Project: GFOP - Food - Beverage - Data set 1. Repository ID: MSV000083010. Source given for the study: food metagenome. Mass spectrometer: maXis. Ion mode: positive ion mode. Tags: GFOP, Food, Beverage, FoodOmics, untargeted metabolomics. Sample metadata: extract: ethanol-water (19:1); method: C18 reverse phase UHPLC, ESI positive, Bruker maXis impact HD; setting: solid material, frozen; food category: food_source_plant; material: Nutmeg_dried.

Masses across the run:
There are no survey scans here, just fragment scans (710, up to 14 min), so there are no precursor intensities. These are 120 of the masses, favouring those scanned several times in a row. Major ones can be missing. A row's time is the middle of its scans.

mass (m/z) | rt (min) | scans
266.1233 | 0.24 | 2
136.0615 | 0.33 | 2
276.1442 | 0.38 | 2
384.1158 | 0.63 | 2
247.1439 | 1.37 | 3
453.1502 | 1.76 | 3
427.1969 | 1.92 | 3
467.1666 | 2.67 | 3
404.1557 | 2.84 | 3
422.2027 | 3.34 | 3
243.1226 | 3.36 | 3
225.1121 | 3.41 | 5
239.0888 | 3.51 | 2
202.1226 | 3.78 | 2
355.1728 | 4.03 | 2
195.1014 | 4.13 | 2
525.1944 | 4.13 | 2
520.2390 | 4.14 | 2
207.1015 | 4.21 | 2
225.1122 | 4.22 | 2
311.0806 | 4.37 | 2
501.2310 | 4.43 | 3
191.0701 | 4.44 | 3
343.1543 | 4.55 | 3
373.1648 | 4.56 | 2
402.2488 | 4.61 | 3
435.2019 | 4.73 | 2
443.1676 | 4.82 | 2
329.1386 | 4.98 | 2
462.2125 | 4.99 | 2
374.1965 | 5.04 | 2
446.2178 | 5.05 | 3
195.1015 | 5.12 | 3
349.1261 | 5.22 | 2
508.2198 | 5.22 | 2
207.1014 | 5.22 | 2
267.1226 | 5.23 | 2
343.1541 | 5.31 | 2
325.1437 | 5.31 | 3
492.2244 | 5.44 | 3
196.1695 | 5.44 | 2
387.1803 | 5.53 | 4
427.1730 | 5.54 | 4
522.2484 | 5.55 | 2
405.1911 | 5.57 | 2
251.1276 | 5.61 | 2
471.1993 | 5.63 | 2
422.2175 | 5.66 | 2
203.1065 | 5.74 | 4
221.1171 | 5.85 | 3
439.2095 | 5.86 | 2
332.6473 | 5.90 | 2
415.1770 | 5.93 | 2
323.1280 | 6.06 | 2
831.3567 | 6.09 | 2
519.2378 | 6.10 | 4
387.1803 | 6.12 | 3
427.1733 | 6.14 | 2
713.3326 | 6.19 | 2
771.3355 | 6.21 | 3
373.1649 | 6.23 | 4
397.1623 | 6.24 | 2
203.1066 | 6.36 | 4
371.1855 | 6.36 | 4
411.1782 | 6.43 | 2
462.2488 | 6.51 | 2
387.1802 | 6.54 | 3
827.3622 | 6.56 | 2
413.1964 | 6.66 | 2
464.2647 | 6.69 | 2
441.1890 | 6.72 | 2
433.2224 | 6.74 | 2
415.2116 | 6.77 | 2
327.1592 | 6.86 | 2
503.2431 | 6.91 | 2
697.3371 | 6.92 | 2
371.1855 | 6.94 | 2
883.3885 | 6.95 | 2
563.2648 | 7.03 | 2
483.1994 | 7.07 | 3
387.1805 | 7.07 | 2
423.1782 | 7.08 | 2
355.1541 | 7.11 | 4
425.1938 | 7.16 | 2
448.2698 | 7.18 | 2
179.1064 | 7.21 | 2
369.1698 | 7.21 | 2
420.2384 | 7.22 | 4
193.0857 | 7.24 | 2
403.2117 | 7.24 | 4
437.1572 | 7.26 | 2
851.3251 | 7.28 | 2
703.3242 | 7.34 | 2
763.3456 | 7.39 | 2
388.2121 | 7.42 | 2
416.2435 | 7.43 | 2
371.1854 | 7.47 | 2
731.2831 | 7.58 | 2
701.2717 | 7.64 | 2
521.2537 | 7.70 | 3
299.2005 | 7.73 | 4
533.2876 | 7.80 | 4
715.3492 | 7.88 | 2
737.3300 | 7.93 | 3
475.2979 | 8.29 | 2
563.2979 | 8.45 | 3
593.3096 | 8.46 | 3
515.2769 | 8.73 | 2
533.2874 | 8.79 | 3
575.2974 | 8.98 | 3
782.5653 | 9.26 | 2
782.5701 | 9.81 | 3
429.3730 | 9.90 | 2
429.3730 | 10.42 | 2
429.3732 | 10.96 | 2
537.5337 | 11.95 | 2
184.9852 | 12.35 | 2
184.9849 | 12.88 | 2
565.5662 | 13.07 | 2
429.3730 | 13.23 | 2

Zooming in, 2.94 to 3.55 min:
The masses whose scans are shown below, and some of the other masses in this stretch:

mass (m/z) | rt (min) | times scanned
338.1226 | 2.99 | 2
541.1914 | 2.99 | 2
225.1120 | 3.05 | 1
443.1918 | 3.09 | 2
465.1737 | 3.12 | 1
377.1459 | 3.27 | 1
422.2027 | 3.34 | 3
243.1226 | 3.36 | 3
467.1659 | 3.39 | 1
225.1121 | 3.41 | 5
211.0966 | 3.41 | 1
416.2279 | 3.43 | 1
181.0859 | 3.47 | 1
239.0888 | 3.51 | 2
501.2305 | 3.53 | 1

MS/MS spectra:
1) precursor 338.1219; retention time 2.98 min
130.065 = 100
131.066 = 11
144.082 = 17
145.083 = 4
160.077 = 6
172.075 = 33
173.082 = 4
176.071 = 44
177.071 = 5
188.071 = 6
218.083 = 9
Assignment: [M+H]+ of C16H19NO7; a weak lead is N-glucopyranosyl indole-3-acetic acid, O=C(O)Cc1cn(C2OC(CO)C(O)C(O)C2O)c2ccccc12 or something close to it.
Candidates for C16H19NO7 [M+H]+, with the chance of each: N-glucopyranosyl indole-3-acetic acid, O=C(O)Cc1cn(C2OC(CO)C(O)C(O)C2O)c2ccccc12 (0.39); none of these (0.61)
Assigned peaks: 130.065 C9H8N+; 172.075 C11H10NO+; 176.071 C10H10NO2+; 188.071 C11H10NO2+

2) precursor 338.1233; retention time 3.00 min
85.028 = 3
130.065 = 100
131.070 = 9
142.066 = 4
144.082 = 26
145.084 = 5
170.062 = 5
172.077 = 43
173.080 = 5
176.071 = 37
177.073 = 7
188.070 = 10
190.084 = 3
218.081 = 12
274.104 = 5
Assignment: [M+H]+ of C16H19NO7; a weak lead is N-glucopyranosyl indole-3-acetic acid, O=C(O)Cc1cn(C2OC(CO)C(O)C(O)C2O)c2ccccc12 or something close to it.
Candidates for C16H19NO7 [M+H]+, with the chance of each: N-glucopyranosyl indole-3-acetic acid, O=C(O)Cc1cn(C2OC(CO)C(O)C(O)C2O)c2ccccc12 (0.39); none of these (0.61)
Assigned peaks: 130.065 C9H8N+; 142.066 C10H8N+; 176.071 C10H10NO2+; 188.070 C11H10NO2+; 218.081 C12H12NO3+

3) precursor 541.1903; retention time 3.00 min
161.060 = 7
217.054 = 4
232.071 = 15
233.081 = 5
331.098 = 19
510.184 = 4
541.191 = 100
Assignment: Tentative composition C23H34NaO13+.
Assigned peaks: 161.060 C10H9O2+; 232.071 C11H13NaO4+•; 233.081 C13H13O4+; 331.098 C12H20NaO9+; 541.191 C23H34NaO13+ (precursor)

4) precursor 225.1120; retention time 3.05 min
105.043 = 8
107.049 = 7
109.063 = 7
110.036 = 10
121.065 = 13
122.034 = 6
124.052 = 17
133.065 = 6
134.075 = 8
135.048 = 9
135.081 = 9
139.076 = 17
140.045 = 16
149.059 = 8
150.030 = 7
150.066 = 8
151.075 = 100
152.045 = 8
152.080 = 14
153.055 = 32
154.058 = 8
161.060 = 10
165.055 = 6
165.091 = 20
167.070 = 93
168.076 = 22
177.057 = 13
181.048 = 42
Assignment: The ion is C12H17O4+.
Candidates for C12H18O5 [M+H-H2O]+, with the chance of each: 1-(2,4,5-trimethoxyphenyl)propane-1,2-diol, COc1cc(OC)c(C(O)C(C)O)cc1OC (0.20); none of these (0.80)
Assigned peaks: 107.049 C7H7O+; 121.065 C8H9O+; 124.052 C7H8O2+•; 133.065 C9H9O+ (C3H8O3 lost); 135.081 C9H11O+ (C3H6O3 lost); 139.076 C8H11O2+ (C4H6O2 lost); 149.059 C9H9O2+ (C3H8O2 lost); 151.075 C9H11O2+ (C3H6O2 lost); 153.055 C8H9O3+ (C4H8O lost); 161.060 C10H9O2+; 165.055 C9H9O3+ (C3H8O lost); 165.091 C10H13O2+ (C2H4O2 lost); 167.070 C9H11O3+ (C3H6O lost)

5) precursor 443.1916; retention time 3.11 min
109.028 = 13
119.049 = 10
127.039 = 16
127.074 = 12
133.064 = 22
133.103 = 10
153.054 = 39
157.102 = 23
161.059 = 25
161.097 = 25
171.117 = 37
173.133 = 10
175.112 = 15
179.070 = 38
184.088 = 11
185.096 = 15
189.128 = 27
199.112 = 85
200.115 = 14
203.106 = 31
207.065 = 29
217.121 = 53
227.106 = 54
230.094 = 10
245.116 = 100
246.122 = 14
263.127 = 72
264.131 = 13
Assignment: Likely formula C21H30O10 ([M+H]+, ion C21H31O10+).
Assigned peaks: 109.028 C6H5O2+; 119.049 C8H7O+; 127.039 C6H7O3+; 127.074 C7H11O2+; 133.064 C9H9O+; 153.054 C8H9O3+; 157.102 C12H13+; 161.059 C10H9O2+; 171.117 C13H15+; 173.133 C13H17+; 175.112 C12H15O+; 179.070 C10H11O3+; 184.088 C13H12O+•; 185.096 C13H13O+; 189.128 C13H17O+; 199.112 C14H15O+; 203.106 C13H15O2+; 207.065 C11H11O4+; 227.106 C15H15O2+; 230.094 C14H14O3+•; 245.116 C15H17O3+; 263.127 C15H19O4+

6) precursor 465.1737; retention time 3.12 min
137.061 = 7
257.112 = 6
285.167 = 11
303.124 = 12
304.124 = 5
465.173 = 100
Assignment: Comes out with scan 5, and the two masses fit one molecule, C21H30O10, as [M+H]+ there and [M+Na]+ here. That would make the ion C21H30NaO10+.
Assigned peaks: 137.061 C8H9O2+; 285.167 C13H26NaO5+; 303.124 C17H19O5+; 465.173 C21H30NaO10+ (precursor)

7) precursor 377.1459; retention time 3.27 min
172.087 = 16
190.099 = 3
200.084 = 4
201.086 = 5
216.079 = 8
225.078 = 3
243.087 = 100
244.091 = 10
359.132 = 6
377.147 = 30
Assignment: Riboflavin, C17H20N4O6, [M+H]+, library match (level 2). SMILES Cc1cc2nc3c(=O)[nH]c(=O)nc-3n(CC(O)C(O)C(O)CO)c2cc1C.
Assigned peaks: 172.087 C10H10N3+; 243.087 C12H11N4O2+; 377.147 C17H21N4O6+ (precursor)

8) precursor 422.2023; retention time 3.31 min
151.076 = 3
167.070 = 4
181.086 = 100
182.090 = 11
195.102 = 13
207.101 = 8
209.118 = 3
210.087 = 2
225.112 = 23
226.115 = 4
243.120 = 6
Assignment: Likely formula C18H28O10 ([M+NH4]+, ion C18H32NO10+).
Assigned peaks: 181.086 C10H13O3+; 195.102 C11H15O3+; 207.101 C12H15O3+; 225.112 C12H17O4+

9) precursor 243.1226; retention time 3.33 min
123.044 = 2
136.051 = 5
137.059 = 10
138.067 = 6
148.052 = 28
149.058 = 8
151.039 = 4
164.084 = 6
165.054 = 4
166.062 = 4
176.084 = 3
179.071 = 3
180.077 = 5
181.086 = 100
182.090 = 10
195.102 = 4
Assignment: Tentatively COc1cc(CC(O)CO)cc(OC)c1OC (C12H18O5, [M+H]+). Class: Phenol ethers.
Candidates for C12H18O5 [M+H]+, with the chance of each: COc1cc(CC(O)CO)cc(OC)c1OC (0.61); none of these (0.39)
Assigned peaks: 137.059 C8H9O2+; 148.052 C9H8O2+•; 165.054 C9H9O3+; 181.086 C10H13O3+ (C2H6O2 lost); 195.102 C11H15O3+ (CH4O2 lost)

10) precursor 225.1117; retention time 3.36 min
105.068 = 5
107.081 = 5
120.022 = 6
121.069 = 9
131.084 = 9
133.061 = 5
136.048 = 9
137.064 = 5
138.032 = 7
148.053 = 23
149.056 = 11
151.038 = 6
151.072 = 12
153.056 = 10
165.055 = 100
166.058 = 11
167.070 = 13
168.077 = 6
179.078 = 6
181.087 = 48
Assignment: Tentative composition C12H17O4+.
Assigned peaks: 131.084 C10H11+ (C2H6O4 lost); 148.053 C9H8O2+•; 151.038 C8H7O3+ (C4H10O lost); 165.055 C9H9O3+ (C3H8O lost); 167.070 C9H11O3+ (C3H6O lost); 181.087 C10H13O3+ (C2H4O lost)

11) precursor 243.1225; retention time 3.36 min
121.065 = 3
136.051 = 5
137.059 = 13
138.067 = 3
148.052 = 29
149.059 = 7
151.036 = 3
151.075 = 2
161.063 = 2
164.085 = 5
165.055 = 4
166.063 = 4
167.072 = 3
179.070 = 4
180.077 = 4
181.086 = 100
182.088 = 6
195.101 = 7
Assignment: Tentatively COc1cc(CC(O)CO)cc(OC)c1OC (C12H18O5, [M+H]+).
Candidates for C12H18O5 [M+H]+, with the chance of each: COc1cc(CC(O)CO)cc(OC)c1OC (0.61); none of these (0.39)
Assigned peaks: 137.059 C8H9O2+; 148.052 C9H8O2+•; 149.059 C9H9O2+; 165.055 C9H9O3+; 179.070 C10H11O3+; 181.086 C10H13O3+ (C2H6O2 lost); 195.101 C11H15O3+ (CH4O2 lost)

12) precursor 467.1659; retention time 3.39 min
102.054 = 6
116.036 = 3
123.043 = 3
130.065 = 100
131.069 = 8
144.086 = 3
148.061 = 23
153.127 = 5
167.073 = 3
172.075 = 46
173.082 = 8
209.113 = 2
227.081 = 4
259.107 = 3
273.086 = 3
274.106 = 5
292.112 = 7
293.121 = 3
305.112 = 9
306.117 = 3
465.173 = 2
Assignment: Small ions: 173.082 C9H9N4+, 148.061 C6H6N5+, 130.065 C9H8N+. Commonly read as 130.065 (indole methylene), though other structures fit.

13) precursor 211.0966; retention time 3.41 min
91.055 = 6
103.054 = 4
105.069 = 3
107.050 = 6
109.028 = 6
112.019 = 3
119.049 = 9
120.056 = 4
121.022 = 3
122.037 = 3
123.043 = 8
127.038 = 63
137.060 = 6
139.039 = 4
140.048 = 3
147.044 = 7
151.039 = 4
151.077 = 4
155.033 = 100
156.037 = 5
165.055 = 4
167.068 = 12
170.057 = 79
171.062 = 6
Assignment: Likely formula C11H14O4 ([M+H]+, ion C11H15O4+).
Assigned peaks: 109.028 C6H5O2+; 119.049 C8H7O+ (C3H8O3 lost); 123.043 C7H7O2+ (C4H8O2 lost); 127.038 C6H7O3+ (C5H8O lost); 137.060 C8H9O2+ (C3H6O2 lost); 139.039 C7H7O3+ (C4H8O lost); 147.044 C9H7O2+; 151.039 C8H7O3+ (C3H8O lost); 155.033 C7H7O4+ (C4H8 lost); 170.057 C8H10O4+•

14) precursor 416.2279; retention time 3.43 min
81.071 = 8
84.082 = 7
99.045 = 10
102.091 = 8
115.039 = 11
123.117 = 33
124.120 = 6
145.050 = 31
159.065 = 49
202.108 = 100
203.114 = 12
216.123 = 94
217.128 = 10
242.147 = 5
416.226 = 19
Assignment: Likely formula C20H33NO8 ([M+H]+, ion C20H34NO8+).
Assigned peaks: 84.082 C5H10N+; 99.045 C5H7O2+; 102.091 C5H12NO+; 115.039 C5H7O3+; 123.117 C9H15+; 159.065 C7H11O4+; 202.108 C9H16NO4+; 216.123 C10H18NO4+; 416.226 C20H34NO8+ (precursor)

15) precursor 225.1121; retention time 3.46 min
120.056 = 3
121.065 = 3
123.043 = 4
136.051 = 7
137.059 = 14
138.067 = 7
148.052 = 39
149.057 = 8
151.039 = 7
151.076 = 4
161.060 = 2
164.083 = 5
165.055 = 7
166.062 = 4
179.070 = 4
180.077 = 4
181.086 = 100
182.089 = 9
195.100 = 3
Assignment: Likely formula C12H16O4 ([M+H]+, ion C12H17O4+).
Assigned peaks: 123.043 C7H7O2+; 137.059 C8H9O2+ (C4H8O2 lost); 148.052 C9H8O2+•; 151.039 C8H7O3+ (C4H10O lost); 165.055 C9H9O3+ (C3H8O lost); 181.086 C10H13O3+ (C2H4O lost)

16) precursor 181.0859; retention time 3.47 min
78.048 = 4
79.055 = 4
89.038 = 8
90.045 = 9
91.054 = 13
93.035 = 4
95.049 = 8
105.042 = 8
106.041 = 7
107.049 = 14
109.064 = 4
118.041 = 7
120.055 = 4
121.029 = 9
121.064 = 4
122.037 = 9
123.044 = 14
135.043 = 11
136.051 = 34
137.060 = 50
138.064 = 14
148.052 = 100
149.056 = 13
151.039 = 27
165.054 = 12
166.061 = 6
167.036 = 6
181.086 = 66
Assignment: The ion is C10H13O3+. May be an in-source fragment.
Assigned peaks: 89.038 C7H5+ (C3H8O3 lost); 91.054 C7H7+ (C3H6O3 lost); 95.049 C6H7O+ (C4H6O2 lost); 107.049 C7H7O+ (C3H6O2 lost); 109.064 C7H9O+ (C3H4O2 lost); 121.064 C8H9O+ (C2H4O2 lost); 123.044 C7H7O2+ (C3H6O lost); 136.051 C8H8O2+•; 137.060 C8H9O2+ (C2H4O lost); 148.052 C9H8O2+•; 151.039 C8H7O3+ (C2H6 lost); 165.054 C9H9O3+ (CH4 lost); 181.086 C10H13O3+ (precursor)

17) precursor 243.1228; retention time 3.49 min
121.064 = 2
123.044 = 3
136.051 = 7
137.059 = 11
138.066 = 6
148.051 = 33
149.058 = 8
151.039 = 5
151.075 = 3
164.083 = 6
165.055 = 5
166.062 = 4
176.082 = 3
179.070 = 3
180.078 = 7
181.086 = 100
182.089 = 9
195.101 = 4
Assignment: Tentatively COc1cc(CC(O)CO)cc(OC)c1OC (C12H18O5, [M+H]+). Class: Phenol ethers.
Candidates for C12H18O5 [M+H]+, with the chance of each: COc1cc(CC(O)CO)cc(OC)c1OC (0.61); none of these (0.39)
Assigned peaks: 137.059 C8H9O2+; 148.051 C9H8O2+•; 165.055 C9H9O3+; 181.086 C10H13O3+ (C2H6O2 lost); 195.101 C11H15O3+ (CH4O2 lost)

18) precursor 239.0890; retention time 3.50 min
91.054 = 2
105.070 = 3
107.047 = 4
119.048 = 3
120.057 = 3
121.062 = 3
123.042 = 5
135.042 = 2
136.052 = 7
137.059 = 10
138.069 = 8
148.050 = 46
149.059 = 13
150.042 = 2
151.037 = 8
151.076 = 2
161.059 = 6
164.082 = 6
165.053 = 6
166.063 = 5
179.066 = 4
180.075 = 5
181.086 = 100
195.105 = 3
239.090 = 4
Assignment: Tentatively Lactone G (AA-DEG), O=C1CCCCC(=O)OCCOCCO1 (C10H16O5, [M+Na]+). Another ion of the same compound would help confirm this.
Assigned peaks: 123.042 C5H8NaO2+; 137.059 C8H9O2+; 149.059 C9H9O2+; 151.037 C6H8NaO3+ (C4H8O2 lost); 161.059 C10H9O2+; 181.086 C10H13O3+; 239.090 C10H16NaO5+ (precursor)

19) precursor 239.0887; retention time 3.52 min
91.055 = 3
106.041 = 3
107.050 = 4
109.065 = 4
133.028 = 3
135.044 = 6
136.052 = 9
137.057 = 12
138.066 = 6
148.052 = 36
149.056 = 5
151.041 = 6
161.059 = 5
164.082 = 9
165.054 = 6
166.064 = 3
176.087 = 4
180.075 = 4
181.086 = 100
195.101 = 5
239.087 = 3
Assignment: Likely formula C10H16O5 ([M+Na]+, ion C10H16NaO5+). Another ion of the same compound would help confirm this.
Assigned peaks: 107.050 C7H7O+; 135.044 C8H7O2+; 137.057 C6H10NaO2+; 148.052 C9H8O2+•; 161.059 C10H9O2+; 165.054 C9H9O3+; 181.086 C10H13O3+; 239.087 C10H16NaO5+ (precursor)

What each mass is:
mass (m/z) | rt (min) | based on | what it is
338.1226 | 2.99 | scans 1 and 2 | tentatively N-glucopyranosyl indole-3-acetic acid or an isomer, C16H19NO7 [M+H]+
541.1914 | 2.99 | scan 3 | tentatively C23H34NaO13+
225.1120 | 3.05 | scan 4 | C12H17O4+
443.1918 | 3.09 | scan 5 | probably C21H30O10 [M+H]+
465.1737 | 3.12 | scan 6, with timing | probably [M+Na]+ of the molecule that gives 443.1918 (C21H30O10)
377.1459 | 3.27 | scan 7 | putatively Riboflavin, C17H20N4O6 [M+H]+
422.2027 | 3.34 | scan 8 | probably C18H28O10 [M+NH4]+
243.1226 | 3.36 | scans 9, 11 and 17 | tentatively COc1cc(CC(O)CO)cc(OC)c1OC, C12H18O5 [M+H]+
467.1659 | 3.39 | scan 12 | unknown
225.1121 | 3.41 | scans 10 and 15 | probably C12H16O4 [M+H]+
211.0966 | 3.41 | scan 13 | probably C11H14O4 [M+H]+
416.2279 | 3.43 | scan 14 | probably C20H33NO8 [M+H]+
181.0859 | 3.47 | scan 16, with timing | probably [M+H-2H2O]+ of the molecule that gives 239.0888 (tentatively Lactone G (AA-DEG)), usually a lab contaminant
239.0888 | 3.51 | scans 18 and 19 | tentatively Lactone G (AA-DEG), C10H16O5 [M+Na]+, usually a lab contaminant
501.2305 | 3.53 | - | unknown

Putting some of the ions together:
- At 3.09 min, 2 masses probably come from one molecule, C21H30O10: 443.1918 [M+H]+ and 465.1737 [M+Na]+.
- At 3.51 min, 2 masses probably come from one molecule, tentatively Lactone G (AA-DEG) (C10H16O5), usually a lab contaminant: 239.0888 [M+Na]+ and 181.0859 [M+H-2H2O]+.